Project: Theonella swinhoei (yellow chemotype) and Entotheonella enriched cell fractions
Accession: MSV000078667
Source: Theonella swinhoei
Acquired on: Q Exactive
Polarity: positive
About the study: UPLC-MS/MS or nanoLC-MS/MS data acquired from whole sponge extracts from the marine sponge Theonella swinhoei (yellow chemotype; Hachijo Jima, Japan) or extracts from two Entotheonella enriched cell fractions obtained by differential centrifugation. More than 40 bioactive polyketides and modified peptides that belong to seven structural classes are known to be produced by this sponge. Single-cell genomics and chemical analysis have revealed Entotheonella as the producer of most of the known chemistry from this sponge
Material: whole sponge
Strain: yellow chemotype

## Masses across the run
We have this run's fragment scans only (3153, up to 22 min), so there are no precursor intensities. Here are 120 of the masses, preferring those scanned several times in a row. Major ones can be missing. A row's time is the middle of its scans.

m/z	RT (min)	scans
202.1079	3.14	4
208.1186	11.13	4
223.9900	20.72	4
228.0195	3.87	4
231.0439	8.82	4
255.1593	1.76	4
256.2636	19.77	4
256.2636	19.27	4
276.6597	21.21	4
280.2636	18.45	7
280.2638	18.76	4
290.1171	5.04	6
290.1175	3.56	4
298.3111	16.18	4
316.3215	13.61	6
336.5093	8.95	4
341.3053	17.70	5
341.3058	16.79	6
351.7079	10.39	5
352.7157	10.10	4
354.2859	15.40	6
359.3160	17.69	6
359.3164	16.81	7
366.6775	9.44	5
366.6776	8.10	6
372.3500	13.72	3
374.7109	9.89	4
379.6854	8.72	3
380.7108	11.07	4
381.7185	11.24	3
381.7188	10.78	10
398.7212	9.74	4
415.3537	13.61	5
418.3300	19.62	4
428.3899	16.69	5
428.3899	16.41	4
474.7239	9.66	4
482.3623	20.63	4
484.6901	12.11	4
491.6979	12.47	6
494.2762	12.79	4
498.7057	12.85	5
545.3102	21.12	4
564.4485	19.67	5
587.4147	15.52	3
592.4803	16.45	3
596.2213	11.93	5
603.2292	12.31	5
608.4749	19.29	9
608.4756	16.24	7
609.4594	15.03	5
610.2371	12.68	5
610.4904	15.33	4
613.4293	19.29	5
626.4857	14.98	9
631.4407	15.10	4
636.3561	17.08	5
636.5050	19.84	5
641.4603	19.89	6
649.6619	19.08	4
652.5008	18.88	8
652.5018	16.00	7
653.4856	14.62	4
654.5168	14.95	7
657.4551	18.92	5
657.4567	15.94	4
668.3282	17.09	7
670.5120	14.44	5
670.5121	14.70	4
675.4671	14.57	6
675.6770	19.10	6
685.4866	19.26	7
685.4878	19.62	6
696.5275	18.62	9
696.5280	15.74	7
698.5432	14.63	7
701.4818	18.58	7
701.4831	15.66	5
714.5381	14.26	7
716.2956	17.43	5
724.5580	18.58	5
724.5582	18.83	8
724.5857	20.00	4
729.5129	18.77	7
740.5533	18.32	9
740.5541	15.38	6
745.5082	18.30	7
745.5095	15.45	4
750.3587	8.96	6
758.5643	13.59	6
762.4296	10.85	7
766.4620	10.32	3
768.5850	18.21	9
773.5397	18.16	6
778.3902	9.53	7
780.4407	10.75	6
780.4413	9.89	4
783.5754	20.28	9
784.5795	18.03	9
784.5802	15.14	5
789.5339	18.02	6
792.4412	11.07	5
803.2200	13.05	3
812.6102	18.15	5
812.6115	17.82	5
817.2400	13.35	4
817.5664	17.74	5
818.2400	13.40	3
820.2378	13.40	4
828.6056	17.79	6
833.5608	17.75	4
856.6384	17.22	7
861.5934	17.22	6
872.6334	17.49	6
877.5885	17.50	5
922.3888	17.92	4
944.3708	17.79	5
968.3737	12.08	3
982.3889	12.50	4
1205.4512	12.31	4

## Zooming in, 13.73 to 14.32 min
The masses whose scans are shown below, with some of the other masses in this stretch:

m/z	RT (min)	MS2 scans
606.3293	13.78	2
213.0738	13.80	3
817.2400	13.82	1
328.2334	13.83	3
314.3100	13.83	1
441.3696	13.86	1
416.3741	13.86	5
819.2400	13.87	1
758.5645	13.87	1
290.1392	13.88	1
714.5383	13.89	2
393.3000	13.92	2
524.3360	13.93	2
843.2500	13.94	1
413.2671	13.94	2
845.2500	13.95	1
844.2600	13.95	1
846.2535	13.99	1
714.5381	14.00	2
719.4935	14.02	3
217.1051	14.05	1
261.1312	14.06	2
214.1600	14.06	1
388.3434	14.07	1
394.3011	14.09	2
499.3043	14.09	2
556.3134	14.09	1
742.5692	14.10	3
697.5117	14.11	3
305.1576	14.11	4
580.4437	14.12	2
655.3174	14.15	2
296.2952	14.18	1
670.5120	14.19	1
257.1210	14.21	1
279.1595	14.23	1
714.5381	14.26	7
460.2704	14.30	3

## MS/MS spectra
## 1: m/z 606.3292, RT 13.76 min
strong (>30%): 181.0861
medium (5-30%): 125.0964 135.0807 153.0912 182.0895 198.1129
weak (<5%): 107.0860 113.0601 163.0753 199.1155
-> By mass alone: 135.0807 C9H11O+, 125.0964 C8H13O+.

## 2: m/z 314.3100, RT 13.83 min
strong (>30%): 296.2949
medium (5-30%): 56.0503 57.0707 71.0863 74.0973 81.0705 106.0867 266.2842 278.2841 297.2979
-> By mass alone: 106.0867 C4H12NO2+, 81.0705 C6H9+, 74.0973 C4H12N+, 71.0863 C5H11+, 57.0707 C4H9+, 56.0503 C3H6N+.

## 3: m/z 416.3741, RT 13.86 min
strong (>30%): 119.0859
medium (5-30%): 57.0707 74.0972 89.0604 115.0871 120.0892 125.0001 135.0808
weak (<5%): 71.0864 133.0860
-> Likely formula C24H46O4 ([M+NH4]+, ion C24H50NO4+). This scan alone may not settle the call. Estimated probability 0.81.
Assigned peaks: 135.0808 C9H11O+; 119.0859 C9H11+; 71.0864 C5H11+; 57.0707 C4H9+

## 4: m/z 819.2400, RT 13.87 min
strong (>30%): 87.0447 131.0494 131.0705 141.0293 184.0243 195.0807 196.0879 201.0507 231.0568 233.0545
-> By mass alone: 141.0293 C5H5N2O3+, 131.0705 C6H11O3+, 87.0447 C4H7O2+.

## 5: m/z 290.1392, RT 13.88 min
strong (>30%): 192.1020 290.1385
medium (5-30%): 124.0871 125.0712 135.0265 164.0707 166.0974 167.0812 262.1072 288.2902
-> Tentative composition C16H20NO4+. Estimated probability 0.69.
Assigned peaks: 290.1385 C16H20NO4+ precursor; 262.1072 C14H16NO4+; 192.1020 C11H14NO2+; 164.0707 C9H10NO2+

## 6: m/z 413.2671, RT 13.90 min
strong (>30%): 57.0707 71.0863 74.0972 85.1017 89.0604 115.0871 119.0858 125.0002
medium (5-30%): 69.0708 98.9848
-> Tentative composition C19H42O7P+. Estimated probability 0.66.
Candidates for C19H41O7P [M+H]+, with the chance of each: 2-[2-(2-tridecoxyethoxy)ethoxy]ethyl dihydrogen phosphate, CCCCCCCCCCCCCOCCOCCOCCOP(=O)(O)O 0.18; CC(C)CCCCCCCCCCOCCOCCOCCOP(=O)(O)O 0.06; CCCCCCCCCCCCCOP(=O)(O)OCCOCCOCCO 0.03; none of these 0.73
Assigned peaks: 125.0002 C2H6O4P+; 119.0858 C9H11+; 98.9848 H4O4P+; 89.0604 C4H9O2+; 85.1017 C6H13+; 71.0863 C5H11+; 69.0708 C5H9+; 57.0707 C4H9+

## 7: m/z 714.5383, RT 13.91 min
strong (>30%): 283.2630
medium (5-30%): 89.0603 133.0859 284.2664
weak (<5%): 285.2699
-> [M+NH4]+ of C36H72O12; probably CCCCCCCCCCCCCCCC(=O)OCCOCCOCCOCCOCCOCCOCCOCCOCCOCCO or a near isomer. Estimated probability 0.74.
Assigned peaks: 283.2630 C18H35O2+; 133.0859 C6H13O3+; 89.0603 C4H9O2+

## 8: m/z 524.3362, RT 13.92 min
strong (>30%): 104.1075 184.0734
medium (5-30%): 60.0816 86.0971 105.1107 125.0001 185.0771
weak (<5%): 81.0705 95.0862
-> Likely formula C25H50NO8P ([M+H]+, ion C25H51NO8P+). Estimated probability 0.98. Likely class: Glycerophospholipids.
Assigned peaks: 184.0734 C5H15NO4P+; 125.0001 C2H6O4P+; 104.1075 C5H14NO+; 86.0971 C5H12N+; 60.0816 C3H10N+

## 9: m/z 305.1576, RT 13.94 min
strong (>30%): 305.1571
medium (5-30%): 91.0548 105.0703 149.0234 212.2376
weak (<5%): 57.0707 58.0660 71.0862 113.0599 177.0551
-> By mass alone: 113.0599 C6H9O2+, 105.0703 C8H9+, 91.0548 C7H7+, 71.0862 C5H11+, 58.0660 C3H8N+, 57.0707 C4H9+.

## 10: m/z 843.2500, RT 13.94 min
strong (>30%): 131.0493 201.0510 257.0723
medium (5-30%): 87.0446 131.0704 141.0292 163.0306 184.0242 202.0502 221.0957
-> By mass alone: 87.0446 C4H7O2+.

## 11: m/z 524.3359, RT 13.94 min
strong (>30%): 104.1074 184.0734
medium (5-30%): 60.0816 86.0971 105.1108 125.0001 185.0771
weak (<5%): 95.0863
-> Likely formula C25H50NO8P ([M+H]+, ion C25H51NO8P+). Estimated probability 0.97.
Assigned peaks: 184.0734 C5H15NO4P+; 125.0001 C2H6O4P+; 104.1074 C5H14NO+; 86.0971 C5H12N+; 60.0816 C3H10N+

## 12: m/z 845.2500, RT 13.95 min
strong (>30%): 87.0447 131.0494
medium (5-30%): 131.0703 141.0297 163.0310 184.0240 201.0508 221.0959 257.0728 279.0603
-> By mass alone: 141.0297 C5H5N2O3+, 87.0447 C4H7O2+.

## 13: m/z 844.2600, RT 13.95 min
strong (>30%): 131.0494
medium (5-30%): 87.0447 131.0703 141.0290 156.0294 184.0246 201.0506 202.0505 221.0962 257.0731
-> By mass alone: 87.0447 C4H7O2+.

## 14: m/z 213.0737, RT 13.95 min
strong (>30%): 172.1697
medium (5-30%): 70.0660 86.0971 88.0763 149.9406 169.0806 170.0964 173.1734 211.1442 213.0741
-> By mass alone: 70.0660 C4H8N+.

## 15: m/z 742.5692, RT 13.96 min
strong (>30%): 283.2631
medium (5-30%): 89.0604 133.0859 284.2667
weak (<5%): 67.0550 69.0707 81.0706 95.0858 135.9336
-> By mass alone: 89.0604 C4H9O2+. Ranked ion formulas (unconfirmed): C38H80NO12+, score 0.45.

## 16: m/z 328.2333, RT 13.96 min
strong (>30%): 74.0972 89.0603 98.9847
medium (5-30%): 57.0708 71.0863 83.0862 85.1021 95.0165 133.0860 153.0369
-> Tentative composition C14H34NO7+. Estimated probability 0.64.
Assigned peaks: 133.0860 C6H13O3+; 89.0603 C4H9O2+; 85.1021 C6H13+; 83.0862 C6H11+; 71.0863 C5H11+; 57.0708 C4H9+

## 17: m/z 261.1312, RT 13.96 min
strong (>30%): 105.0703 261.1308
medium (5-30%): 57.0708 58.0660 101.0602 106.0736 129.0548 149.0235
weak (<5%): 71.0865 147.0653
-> By mass alone: 105.0703 C8H9+, 71.0865 C5H11+, 58.0660 C3H8N+.

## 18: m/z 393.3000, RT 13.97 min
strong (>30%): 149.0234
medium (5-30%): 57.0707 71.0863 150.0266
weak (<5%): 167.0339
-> Composition C22H42NaO4+; not identified further.

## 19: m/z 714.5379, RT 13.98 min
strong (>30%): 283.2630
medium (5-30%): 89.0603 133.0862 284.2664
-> [M+NH4]+ of C36H72O12; probably CCCCCCCCCCCCCCCC(=O)OCCOCCOCCOCCOCCOCCOCCOCCOCCOCCO or a near isomer. Estimated probability 0.74.
Assigned peaks: 283.2630 C18H35O2+; 133.0862 C6H13O3+; 89.0603 C4H9O2+

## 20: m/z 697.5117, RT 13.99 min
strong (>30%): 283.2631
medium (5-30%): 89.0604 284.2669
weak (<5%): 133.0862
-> [M+H]+ of C36H72O12; a weak lead is CCCCCCCCCCCCCCCC(=O)OCCOCCOCCOCCOCCOCCOCCOCCOCCOCCO or something close to it. Estimated probability 0.64. Likely class: Fatty Acyls.
Assigned peaks: 283.2631 C18H35O2+; 133.0862 C6H13O3+; 89.0604 C4H9O2+

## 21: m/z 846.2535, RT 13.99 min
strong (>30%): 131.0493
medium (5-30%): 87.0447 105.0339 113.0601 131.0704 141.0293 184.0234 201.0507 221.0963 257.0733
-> By mass alone: 141.0293 C5H5N2O3+, 131.0704 C6H11O3+, 113.0601 C6H9O2+, 87.0447 C4H7O2+.

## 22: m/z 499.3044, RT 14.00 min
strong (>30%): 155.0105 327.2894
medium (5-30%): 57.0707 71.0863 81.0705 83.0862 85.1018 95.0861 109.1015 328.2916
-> A weak lead: LPG 17:0, C23H47O9P, [M+H]+. Estimated probability 0.66.
Assigned peaks: 327.2894 C20H39O3+; 155.0105 C3H8O5P+; 109.1015 C8H13+; 95.0861 C7H11+; 85.1018 C6H13+; 83.0862 C6H11+; 81.0705 C6H9+; 71.0863 C5H11+; 57.0707 C4H9+

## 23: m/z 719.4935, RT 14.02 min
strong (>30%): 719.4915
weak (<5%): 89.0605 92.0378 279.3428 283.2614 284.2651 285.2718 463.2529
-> Comes out with scan 19, and together they fit one molecule, C36H72O12, as [M+NH4]+ there and [M+Na]+ here. The ion is then C36H72NaO12+.

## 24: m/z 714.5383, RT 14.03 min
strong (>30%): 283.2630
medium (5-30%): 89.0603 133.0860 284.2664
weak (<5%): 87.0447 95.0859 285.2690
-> [M+NH4]+ of C36H72O12; probably CCCCCCCCCCCCCCCC(=O)OCCOCCOCCOCCOCCOCCOCCOCCOCCOCCO or a near isomer. Estimated probability 0.74. Likely class: Fatty Acyls.
Assigned peaks: 283.2630 C18H35O2+; 133.0860 C6H13O3+; 89.0603 C4H9O2+

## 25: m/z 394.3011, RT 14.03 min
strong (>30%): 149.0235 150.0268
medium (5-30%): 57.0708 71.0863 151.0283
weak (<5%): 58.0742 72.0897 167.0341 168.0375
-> Composition C22H42NaO4+; not identified further. The selected precursor is its M+1 isotope peak.

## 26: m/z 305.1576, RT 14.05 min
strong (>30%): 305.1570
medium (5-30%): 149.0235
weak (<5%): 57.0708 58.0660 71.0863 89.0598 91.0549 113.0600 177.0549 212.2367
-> Ranked ion formulas (unconfirmed): C12H26NaO7+, score 0.58. The first would be C12H26O7 as [M+Na]+. Under C12H26NaO7+: assigned ions: 113.0600 C6H9O2+, 91.0549 C7H7+, 89.0598 C4H9O2+, 71.0863 C5H11+, 57.0708 C4H9+.

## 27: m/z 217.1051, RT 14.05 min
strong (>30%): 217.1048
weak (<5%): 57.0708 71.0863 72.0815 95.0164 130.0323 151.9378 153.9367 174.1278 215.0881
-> By mass alone: 72.0815 C4H10N+, 71.0863 C5H11+.

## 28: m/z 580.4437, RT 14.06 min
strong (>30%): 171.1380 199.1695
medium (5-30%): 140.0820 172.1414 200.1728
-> Likely CCCCCCCCCC(=O)OCCOCCOCCOCCOCCOCCOC(=O)CCCCCCC (C30H58O9, [M+NH4]+). Estimated probability 0.72.
Candidates for C30H58O9 [M+NH4]+, with the chance of each: CCCCCCCCCC(=O)OCCOCCOCCOCCOCCOCCOC(=O)CCCCCCC 0.72; CCCCCCCCCC(=O)OCCOCCOCCOCCOCCOCCOC(=O)C(CC)CCCC 0.06; none of these 0.22
Assigned peaks: 199.1695 C12H23O2+ (*CCOC(=O)CCCCCCCCC); 171.1380 C10H19O2+

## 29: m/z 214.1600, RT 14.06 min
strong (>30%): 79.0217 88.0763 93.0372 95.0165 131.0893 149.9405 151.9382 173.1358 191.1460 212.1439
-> Unassigned.

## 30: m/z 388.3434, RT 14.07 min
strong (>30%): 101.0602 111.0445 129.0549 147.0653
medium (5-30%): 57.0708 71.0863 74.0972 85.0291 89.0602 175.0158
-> Likely Di(2-ethylhexyl) adipate, CCCCC(CC)COC(=O)CCCCC(=O)OCC(CC)CCCC (C22H42O4, [M+NH4]+). Estimated probability 0.77.
Candidates for C22H42O4 [M+NH4]+, with the chance of each: Di(2-ethylhexyl) adipate, CCCCC(CC)COC(=O)CCCCC(=O)OCC(CC)CCCC 0.77; none of these 0.23
Assigned peaks: 147.0653 C6H11O4+; 129.0549 C6H9O3+; 111.0445 C6H7O2+; 101.0602 C5H9O2+; 85.0291 C4H5O2+; 71.0863 C5H11+; 57.0708 C4H9+ (*CCCC)

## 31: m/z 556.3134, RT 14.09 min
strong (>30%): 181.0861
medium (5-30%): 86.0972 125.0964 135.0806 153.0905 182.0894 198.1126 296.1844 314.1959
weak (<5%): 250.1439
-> By mass alone: 125.0964 C8H13O+, 86.0972 C5H12N+.

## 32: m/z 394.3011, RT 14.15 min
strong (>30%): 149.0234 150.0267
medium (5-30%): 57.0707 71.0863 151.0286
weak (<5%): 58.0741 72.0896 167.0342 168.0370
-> By mass alone: 71.0863 C5H11+, 57.0707 C4H9+.

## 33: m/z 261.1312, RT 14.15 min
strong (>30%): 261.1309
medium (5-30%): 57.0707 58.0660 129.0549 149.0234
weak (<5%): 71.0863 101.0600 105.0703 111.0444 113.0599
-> By mass alone: 105.0703 C8H9+, 71.0863 C5H11+, 57.0707 C4H9+.

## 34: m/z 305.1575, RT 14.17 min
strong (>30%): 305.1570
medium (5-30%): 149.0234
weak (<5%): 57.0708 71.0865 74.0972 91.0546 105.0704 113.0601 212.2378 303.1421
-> Ranked ion formulas (unconfirmed): C12H26NaO7+, score 0.64. The first would be C12H26O7 as [M+Na]+. Under C12H26NaO7+: assigned ions: 113.0601 C6H9O2+, 105.0704 C8H9+, 91.0546 C7H7+, 71.0865 C5H11+, 57.0708 C4H9+.

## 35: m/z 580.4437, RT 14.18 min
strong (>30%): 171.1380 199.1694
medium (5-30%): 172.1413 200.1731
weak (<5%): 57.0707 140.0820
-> Likely CCCCCCCCCC(=O)OCCOCCOCCOCCOCCOCCOC(=O)CCCCCCC (C30H58O9, [M+NH4]+). Estimated probability 0.72.
Candidates for C30H58O9 [M+NH4]+, with the chance of each: CCCCCCCCCC(=O)OCCOCCOCCOCCOCCOCCOC(=O)CCCCCCC 0.72; CCCCCCCCCC(=O)OCCOCCOCCOCCOCCOCCOC(=O)C(CC)CCCC 0.06; none of these 0.22
Assigned peaks: 199.1694 C12H23O2+ (*CCOC(=O)CCCCCCCCC); 171.1380 C10H19O2+

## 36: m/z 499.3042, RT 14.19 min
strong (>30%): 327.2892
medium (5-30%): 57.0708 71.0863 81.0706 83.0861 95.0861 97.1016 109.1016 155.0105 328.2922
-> A weak lead: LPG 17:0, C23H47O9P, [M+H]+. Estimated probability 0.66.
Assigned peaks: 327.2892 C20H39O3+; 155.0105 C3H8O5P+; 109.1016 C8H13+; 97.1016 C7H13+; 95.0861 C7H11+; 83.0861 C6H11+; 81.0706 C6H9+; 71.0863 C5H11+; 57.0708 C4H9+

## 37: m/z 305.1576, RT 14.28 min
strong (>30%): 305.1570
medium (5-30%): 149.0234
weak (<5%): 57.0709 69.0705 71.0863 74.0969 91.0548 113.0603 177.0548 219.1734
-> Ranked ion formulas (unconfirmed): C12H26NaO7+, score 0.56. The first would be C12H26O7 as [M+Na]+. Under C12H26NaO7+: peaks explained: 113.0603 C6H9O2+, 71.0863 C5H11+, 57.0709 C4H9+.

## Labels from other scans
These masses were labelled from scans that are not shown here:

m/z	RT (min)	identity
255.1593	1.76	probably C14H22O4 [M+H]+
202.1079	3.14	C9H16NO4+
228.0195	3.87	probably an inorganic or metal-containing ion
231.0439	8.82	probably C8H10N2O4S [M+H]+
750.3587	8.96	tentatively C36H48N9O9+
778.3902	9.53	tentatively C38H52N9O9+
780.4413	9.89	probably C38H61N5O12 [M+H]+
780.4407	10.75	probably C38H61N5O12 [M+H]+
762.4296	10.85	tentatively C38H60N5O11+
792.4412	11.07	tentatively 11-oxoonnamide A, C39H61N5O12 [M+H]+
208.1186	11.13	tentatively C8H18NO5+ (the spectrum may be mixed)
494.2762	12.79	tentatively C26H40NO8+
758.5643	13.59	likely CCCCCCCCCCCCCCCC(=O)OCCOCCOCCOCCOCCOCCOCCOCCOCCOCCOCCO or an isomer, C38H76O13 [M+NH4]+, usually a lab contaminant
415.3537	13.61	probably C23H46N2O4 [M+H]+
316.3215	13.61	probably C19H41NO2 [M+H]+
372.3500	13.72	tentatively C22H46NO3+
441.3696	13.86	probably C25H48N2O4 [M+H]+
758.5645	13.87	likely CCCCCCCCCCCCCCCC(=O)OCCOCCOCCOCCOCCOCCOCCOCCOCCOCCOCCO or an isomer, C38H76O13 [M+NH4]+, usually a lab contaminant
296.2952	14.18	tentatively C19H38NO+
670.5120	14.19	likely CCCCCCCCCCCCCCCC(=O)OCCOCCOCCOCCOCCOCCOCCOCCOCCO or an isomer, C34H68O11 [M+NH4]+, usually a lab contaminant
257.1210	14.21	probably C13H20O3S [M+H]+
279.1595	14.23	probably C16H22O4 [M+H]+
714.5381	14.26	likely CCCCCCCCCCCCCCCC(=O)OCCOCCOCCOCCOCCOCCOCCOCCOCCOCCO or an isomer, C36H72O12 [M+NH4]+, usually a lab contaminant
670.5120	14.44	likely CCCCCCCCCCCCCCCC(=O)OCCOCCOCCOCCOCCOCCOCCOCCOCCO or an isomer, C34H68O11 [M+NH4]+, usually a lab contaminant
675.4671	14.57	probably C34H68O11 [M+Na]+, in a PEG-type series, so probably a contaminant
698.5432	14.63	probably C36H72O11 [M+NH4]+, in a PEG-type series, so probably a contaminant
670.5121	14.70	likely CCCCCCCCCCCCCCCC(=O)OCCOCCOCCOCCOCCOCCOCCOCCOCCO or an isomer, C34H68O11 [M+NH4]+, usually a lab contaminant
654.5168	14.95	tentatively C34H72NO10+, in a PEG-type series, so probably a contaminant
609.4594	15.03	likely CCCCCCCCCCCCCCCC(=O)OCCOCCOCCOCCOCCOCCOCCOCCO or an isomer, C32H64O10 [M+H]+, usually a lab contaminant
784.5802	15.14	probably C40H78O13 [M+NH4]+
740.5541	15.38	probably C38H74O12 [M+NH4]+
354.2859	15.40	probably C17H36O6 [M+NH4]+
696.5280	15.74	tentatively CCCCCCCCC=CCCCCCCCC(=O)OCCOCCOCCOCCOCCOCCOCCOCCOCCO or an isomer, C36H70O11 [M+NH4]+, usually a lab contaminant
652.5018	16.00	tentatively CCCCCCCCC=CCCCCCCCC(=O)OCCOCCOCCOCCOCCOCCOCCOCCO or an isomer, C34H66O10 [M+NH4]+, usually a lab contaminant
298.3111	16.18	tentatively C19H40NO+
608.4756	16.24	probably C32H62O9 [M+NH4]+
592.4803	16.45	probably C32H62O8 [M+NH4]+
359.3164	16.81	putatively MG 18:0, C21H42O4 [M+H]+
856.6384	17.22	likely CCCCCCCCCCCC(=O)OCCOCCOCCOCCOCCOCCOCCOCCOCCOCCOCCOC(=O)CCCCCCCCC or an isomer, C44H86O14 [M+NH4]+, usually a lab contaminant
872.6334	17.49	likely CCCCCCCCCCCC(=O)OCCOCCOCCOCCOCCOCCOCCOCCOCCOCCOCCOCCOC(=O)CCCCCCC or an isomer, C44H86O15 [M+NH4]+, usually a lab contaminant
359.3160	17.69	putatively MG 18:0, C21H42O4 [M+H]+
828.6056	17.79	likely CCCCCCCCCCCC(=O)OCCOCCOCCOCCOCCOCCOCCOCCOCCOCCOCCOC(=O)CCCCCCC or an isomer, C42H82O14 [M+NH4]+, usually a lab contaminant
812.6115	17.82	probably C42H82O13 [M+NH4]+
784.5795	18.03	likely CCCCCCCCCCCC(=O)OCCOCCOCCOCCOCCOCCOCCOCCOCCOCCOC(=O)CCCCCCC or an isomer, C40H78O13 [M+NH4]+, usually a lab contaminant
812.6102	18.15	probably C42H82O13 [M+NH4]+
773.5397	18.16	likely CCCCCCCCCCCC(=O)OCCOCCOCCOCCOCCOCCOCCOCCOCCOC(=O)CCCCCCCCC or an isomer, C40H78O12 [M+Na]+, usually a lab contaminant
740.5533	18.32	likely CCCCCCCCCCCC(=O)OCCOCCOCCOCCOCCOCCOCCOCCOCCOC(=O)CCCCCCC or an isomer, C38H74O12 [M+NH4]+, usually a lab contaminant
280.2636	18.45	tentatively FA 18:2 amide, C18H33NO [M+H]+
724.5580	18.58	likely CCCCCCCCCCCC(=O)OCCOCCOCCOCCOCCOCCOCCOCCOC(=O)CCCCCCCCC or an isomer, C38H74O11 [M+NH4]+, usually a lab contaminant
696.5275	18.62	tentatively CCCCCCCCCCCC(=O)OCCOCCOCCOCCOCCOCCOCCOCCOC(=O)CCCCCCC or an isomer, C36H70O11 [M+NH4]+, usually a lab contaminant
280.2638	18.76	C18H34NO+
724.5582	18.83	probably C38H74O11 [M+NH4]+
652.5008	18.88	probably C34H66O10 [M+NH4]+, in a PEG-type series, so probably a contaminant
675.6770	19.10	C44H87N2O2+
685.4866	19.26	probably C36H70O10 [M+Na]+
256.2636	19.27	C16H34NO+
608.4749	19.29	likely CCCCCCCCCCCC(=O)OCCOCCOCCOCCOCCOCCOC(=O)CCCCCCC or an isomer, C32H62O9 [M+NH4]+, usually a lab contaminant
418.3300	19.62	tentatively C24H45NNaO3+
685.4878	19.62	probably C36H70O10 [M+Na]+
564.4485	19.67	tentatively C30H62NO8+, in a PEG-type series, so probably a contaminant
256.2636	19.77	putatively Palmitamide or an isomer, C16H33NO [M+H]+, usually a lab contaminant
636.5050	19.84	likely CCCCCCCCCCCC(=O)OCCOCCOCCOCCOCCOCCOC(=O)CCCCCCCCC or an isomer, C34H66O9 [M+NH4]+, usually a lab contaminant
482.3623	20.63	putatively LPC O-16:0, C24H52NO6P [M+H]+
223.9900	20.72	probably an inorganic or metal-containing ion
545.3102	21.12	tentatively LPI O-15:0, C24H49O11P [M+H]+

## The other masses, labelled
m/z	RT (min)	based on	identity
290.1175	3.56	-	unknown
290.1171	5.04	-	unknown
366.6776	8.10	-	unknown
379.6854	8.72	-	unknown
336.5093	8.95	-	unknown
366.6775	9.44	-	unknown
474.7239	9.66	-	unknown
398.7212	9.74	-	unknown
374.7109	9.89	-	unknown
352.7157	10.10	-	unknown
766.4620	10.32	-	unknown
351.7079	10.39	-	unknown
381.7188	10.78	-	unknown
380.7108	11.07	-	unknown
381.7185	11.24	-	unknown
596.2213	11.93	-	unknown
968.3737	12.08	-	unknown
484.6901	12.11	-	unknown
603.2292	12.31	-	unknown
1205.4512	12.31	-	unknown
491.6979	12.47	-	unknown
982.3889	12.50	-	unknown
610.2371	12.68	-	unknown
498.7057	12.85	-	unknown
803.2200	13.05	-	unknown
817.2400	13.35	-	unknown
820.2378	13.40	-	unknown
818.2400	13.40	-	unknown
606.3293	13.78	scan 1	unknown
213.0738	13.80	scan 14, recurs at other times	unknown (perhaps background, or a peak's tail)
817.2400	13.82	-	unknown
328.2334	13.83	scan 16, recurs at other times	tentatively C14H34NO7+ (perhaps background, or a peak's tail)
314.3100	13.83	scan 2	unknown
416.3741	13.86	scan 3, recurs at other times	probably C24H46O4 [M+NH4]+ (perhaps background, or a peak's tail)
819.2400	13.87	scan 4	unknown
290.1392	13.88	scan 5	tentatively C16H20NO4+
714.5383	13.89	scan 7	likely CCCCCCCCCCCCCCCC(=O)OCCOCCOCCOCCOCCOCCOCCOCCOCCOCCO or an isomer, C36H72O12 [M+NH4]+, usually a lab contaminant
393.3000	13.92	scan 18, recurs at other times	probably C22H42NaO4+ (perhaps background, or a peak's tail)
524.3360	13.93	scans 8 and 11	probably C25H50NO8P [M+H]+
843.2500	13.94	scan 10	unknown
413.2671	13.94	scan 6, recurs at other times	tentatively C19H42O7P+ (perhaps background, or a peak's tail)
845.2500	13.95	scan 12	unknown
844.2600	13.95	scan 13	unknown
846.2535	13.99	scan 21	unknown
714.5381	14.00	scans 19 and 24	likely CCCCCCCCCCCCCCCC(=O)OCCOCCOCCOCCOCCOCCOCCOCCOCCOCCO or an isomer, C36H72O12 [M+NH4]+, usually a lab contaminant
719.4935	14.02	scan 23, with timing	probably [M+Na]+ of the molecule that gives 714.5381 (C36H72O12), usually a lab contaminant
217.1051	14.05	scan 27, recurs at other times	unknown (perhaps background, or a peak's tail)
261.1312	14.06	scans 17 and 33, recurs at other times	unknown (perhaps background, or a peak's tail)
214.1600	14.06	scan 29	unknown
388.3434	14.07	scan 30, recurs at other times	likely Di(2-ethylhexyl) adipate, C22H42O4 [M+NH4]+, usually a lab contaminant (perhaps background, or a peak's tail)
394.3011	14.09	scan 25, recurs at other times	perhaps an isotope peak of C22H42NaO4+ (perhaps background, or a peak's tail)
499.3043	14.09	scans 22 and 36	tentatively LPG 17:0, C23H47O9P [M+H]+
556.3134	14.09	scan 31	unknown
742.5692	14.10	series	likely a PEG-type polymer or detergent, one of a series 44.026 Da apart in neutral mass
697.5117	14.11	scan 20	tentatively CCCCCCCCCCCCCCCC(=O)OCCOCCOCCOCCOCCOCCOCCOCCOCCOCCO or an isomer, C36H72O12 [M+H]+, usually a lab contaminant
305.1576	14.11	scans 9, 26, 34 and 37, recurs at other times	unknown (perhaps background, or a peak's tail)
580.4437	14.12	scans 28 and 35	likely CCCCCCCCCC(=O)OCCOCCOCCOCCOCCOCCOC(=O)CCCCCCC, C30H58O9 [M+NH4]+, usually a lab contaminant
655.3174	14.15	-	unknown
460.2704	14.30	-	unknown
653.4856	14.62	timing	probably [M+H]+ of the molecule that gives 670.5121 (C34H68O11), usually a lab contaminant
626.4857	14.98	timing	probably [M+NH4]+ of the molecule that gives 609.4594 (C32H64O10), usually a lab contaminant
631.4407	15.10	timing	probably [M+Na]+ of the molecule that gives 609.4594 (C32H64O10), usually a lab contaminant
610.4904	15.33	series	likely a PEG-type polymer or detergent, one of a series 44.026 Da apart in neutral mass
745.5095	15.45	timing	probably [M+Na]+ of the molecule that gives 740.5541 (C38H74O12)
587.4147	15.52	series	likely a PEG-type polymer or detergent, one of a series 44.026 Da apart in neutral mass
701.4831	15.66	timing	probably [M+Na]+ of the molecule that gives 696.5280 (C36H70O11), usually a lab contaminant
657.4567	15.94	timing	probably [M+Na]+ of the molecule that gives 652.5018 (C34H66O10), usually a lab contaminant
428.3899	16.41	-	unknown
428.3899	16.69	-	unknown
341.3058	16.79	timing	probably [M+H-H2O]+ of the molecule that gives 359.3164 (putatively MG 18:0)
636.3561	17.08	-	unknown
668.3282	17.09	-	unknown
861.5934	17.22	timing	probably [M+Na]+ of the molecule that gives 856.6384 (C44H86O14), usually a lab contaminant
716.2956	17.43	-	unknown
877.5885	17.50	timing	probably [M+Na]+ of the molecule that gives 872.6334 (C44H86O15), usually a lab contaminant
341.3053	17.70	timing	probably [M+H-H2O]+ of the molecule that gives 359.3160 (putatively MG 18:0)
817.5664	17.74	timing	probably [M+Na]+ of the molecule that gives 812.6115 (C42H82O13)
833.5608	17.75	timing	probably [M+Na]+ of the molecule that gives 828.6056 (C42H82O14), usually a lab contaminant
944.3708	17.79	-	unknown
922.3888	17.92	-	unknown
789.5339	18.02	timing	probably [M+Na]+ of the molecule that gives 784.5795 (C40H78O13), usually a lab contaminant
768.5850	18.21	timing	probably [M+NH4]+ of the molecule that gives 773.5397 (C40H78O12), usually a lab contaminant
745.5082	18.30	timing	probably [M+Na]+ of the molecule that gives 740.5533 (C38H74O12), usually a lab contaminant
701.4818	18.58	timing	probably [M+Na]+ of the molecule that gives 696.5275 (C36H70O11), usually a lab contaminant
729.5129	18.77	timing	probably [M+Na]+ of the molecule that gives 724.5582 (C38H74O11)
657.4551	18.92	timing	probably [M+Na]+ of the molecule that gives 652.5008 (C34H66O10), in a PEG-type series, so probably a contaminant
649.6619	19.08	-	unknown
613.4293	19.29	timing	probably [M+Na]+ of the molecule that gives 608.4749 (C32H62O9), usually a lab contaminant
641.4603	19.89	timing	probably [M+Na]+ of the molecule that gives 636.5050 (C34H66O9), usually a lab contaminant
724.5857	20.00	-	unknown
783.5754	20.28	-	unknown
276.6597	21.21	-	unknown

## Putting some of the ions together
- At 14.00 min, 2 masses probably come from one molecule, likely CCCCCCCCCCCCCCCC(=O)OCCOCCOCCOCCOCCOCCOCCOCCOCCOCCO or an isomer (C36H72O12), usually a lab contaminant: 714.5381 [M+NH4]+ and 719.4935 [M+Na]+.
- At 14.70 min, 2 masses probably come from one molecule, likely CCCCCCCCCCCCCCCC(=O)OCCOCCOCCOCCOCCOCCOCCOCCOCCO or an isomer (C34H68O11), usually a lab contaminant: 670.5121 [M+NH4]+ and 653.4856 [M+H]+.
- At 15.03 min, 3 masses probably come from one molecule, likely CCCCCCCCCCCCCCCC(=O)OCCOCCOCCOCCOCCOCCOCCOCCO or an isomer (C32H64O10), usually a lab contaminant: 609.4594 [M+H]+, 631.4407 [M+Na]+ and 626.4857 [M+NH4]+.
- At 15.38 min, 2 masses probably come from one molecule, C38H74O12: 740.5541 [M+NH4]+ and 745.5095 [M+Na]+.
- At 15.74 min, 2 masses probably come from one molecule, tentatively CCCCCCCCC=CCCCCCCCC(=O)OCCOCCOCCOCCOCCOCCOCCOCCOCCO or an isomer (C36H70O11), usually a lab contaminant: 696.5280 [M+NH4]+ and 701.4831 [M+Na]+.
- At 16.00 min, 2 masses probably come from one molecule, tentatively CCCCCCCCC=CCCCCCCCC(=O)OCCOCCOCCOCCOCCOCCOCCOCCO or an isomer (C34H66O10), usually a lab contaminant: 652.5018 [M+NH4]+ and 657.4567 [M+Na]+.
- At 16.81 min, 2 masses probably come from one molecule, putatively MG 18:0 (C21H42O4): 359.3164 [M+H]+ and 341.3058 [M+H-H2O]+.
- At 17.22 min, 2 masses probably come from one molecule, likely CCCCCCCCCCCC(=O)OCCOCCOCCOCCOCCOCCOCCOCCOCCOCCOCCOC(=O)CCCCCCCCC or an isomer (C44H86O14), usually a lab contaminant: 856.6384 [M+NH4]+ and 861.5934 [M+Na]+.
- At 17.49 min, 2 masses probably come from one molecule, likely CCCCCCCCCCCC(=O)OCCOCCOCCOCCOCCOCCOCCOCCOCCOCCOCCOCCOC(=O)CCCCCCC or an isomer (C44H86O15), usually a lab contaminant: 872.6334 [M+NH4]+ and 877.5885 [M+Na]+.
- At 17.69 min, 2 masses probably come from one molecule, putatively MG 18:0 (C21H42O4): 359.3160 [M+H]+ and 341.3053 [M+H-H2O]+.
- At 17.79 min, 2 masses probably come from one molecule, likely CCCCCCCCCCCC(=O)OCCOCCOCCOCCOCCOCCOCCOCCOCCOCCOCCOC(=O)CCCCCCC or an isomer (C42H82O14), usually a lab contaminant: 828.6056 [M+NH4]+ and 833.5608 [M+Na]+.
- At 17.82 min, 2 masses probably come from one molecule, C42H82O13: 812.6115 [M+NH4]+ and 817.5664 [M+Na]+.
- At 18.03 min, 2 masses probably come from one molecule, likely CCCCCCCCCCCC(=O)OCCOCCOCCOCCOCCOCCOCCOCCOCCOCCOC(=O)CCCCCCC or an isomer (C40H78O13), usually a lab contaminant: 784.5795 [M+NH4]+ and 789.5339 [M+Na]+.
- At 18.16 min, 2 masses probably come from one molecule, likely CCCCCCCCCCCC(=O)OCCOCCOCCOCCOCCOCCOCCOCCOCCOC(=O)CCCCCCCCC or an isomer (C40H78O12), usually a lab contaminant: 773.5397 [M+Na]+ and 768.5850 [M+NH4]+.
- At 18.32 min, 2 masses probably come from one molecule, likely CCCCCCCCCCCC(=O)OCCOCCOCCOCCOCCOCCOCCOCCOCCOC(=O)CCCCCCC or an isomer (C38H74O12), usually a lab contaminant: 740.5533 [M+NH4]+ and 745.5082 [M+Na]+.
- At 18.62 min, 2 masses probably come from one molecule, tentatively CCCCCCCCCCCC(=O)OCCOCCOCCOCCOCCOCCOCCOCCOC(=O)CCCCCCC or an isomer (C36H70O11), usually a lab contaminant: 696.5275 [M+NH4]+ and 701.4818 [M+Na]+.
- At 18.83 min, 2 masses probably come from one molecule, C38H74O11: 724.5582 [M+NH4]+ and 729.5129 [M+Na]+.
- At 18.88 min, 2 masses probably come from one molecule, C34H66O10, in a PEG-type series, so probably a contaminant: 652.5008 [M+NH4]+ and 657.4551 [M+Na]+.
- At 19.29 min, 2 masses probably come from one molecule, likely CCCCCCCCCCCC(=O)OCCOCCOCCOCCOCCOCCOC(=O)CCCCCCC or an isomer (C32H62O9), usually a lab contaminant: 608.4749 [M+NH4]+ and 613.4293 [M+Na]+.
- At 19.84 min, 2 masses probably come from one molecule, likely CCCCCCCCCCCC(=O)OCCOCCOCCOCCOCCOCCOC(=O)CCCCCCCCC or an isomer (C34H66O9), usually a lab contaminant: 636.5050 [M+NH4]+ and 641.4603 [M+Na]+.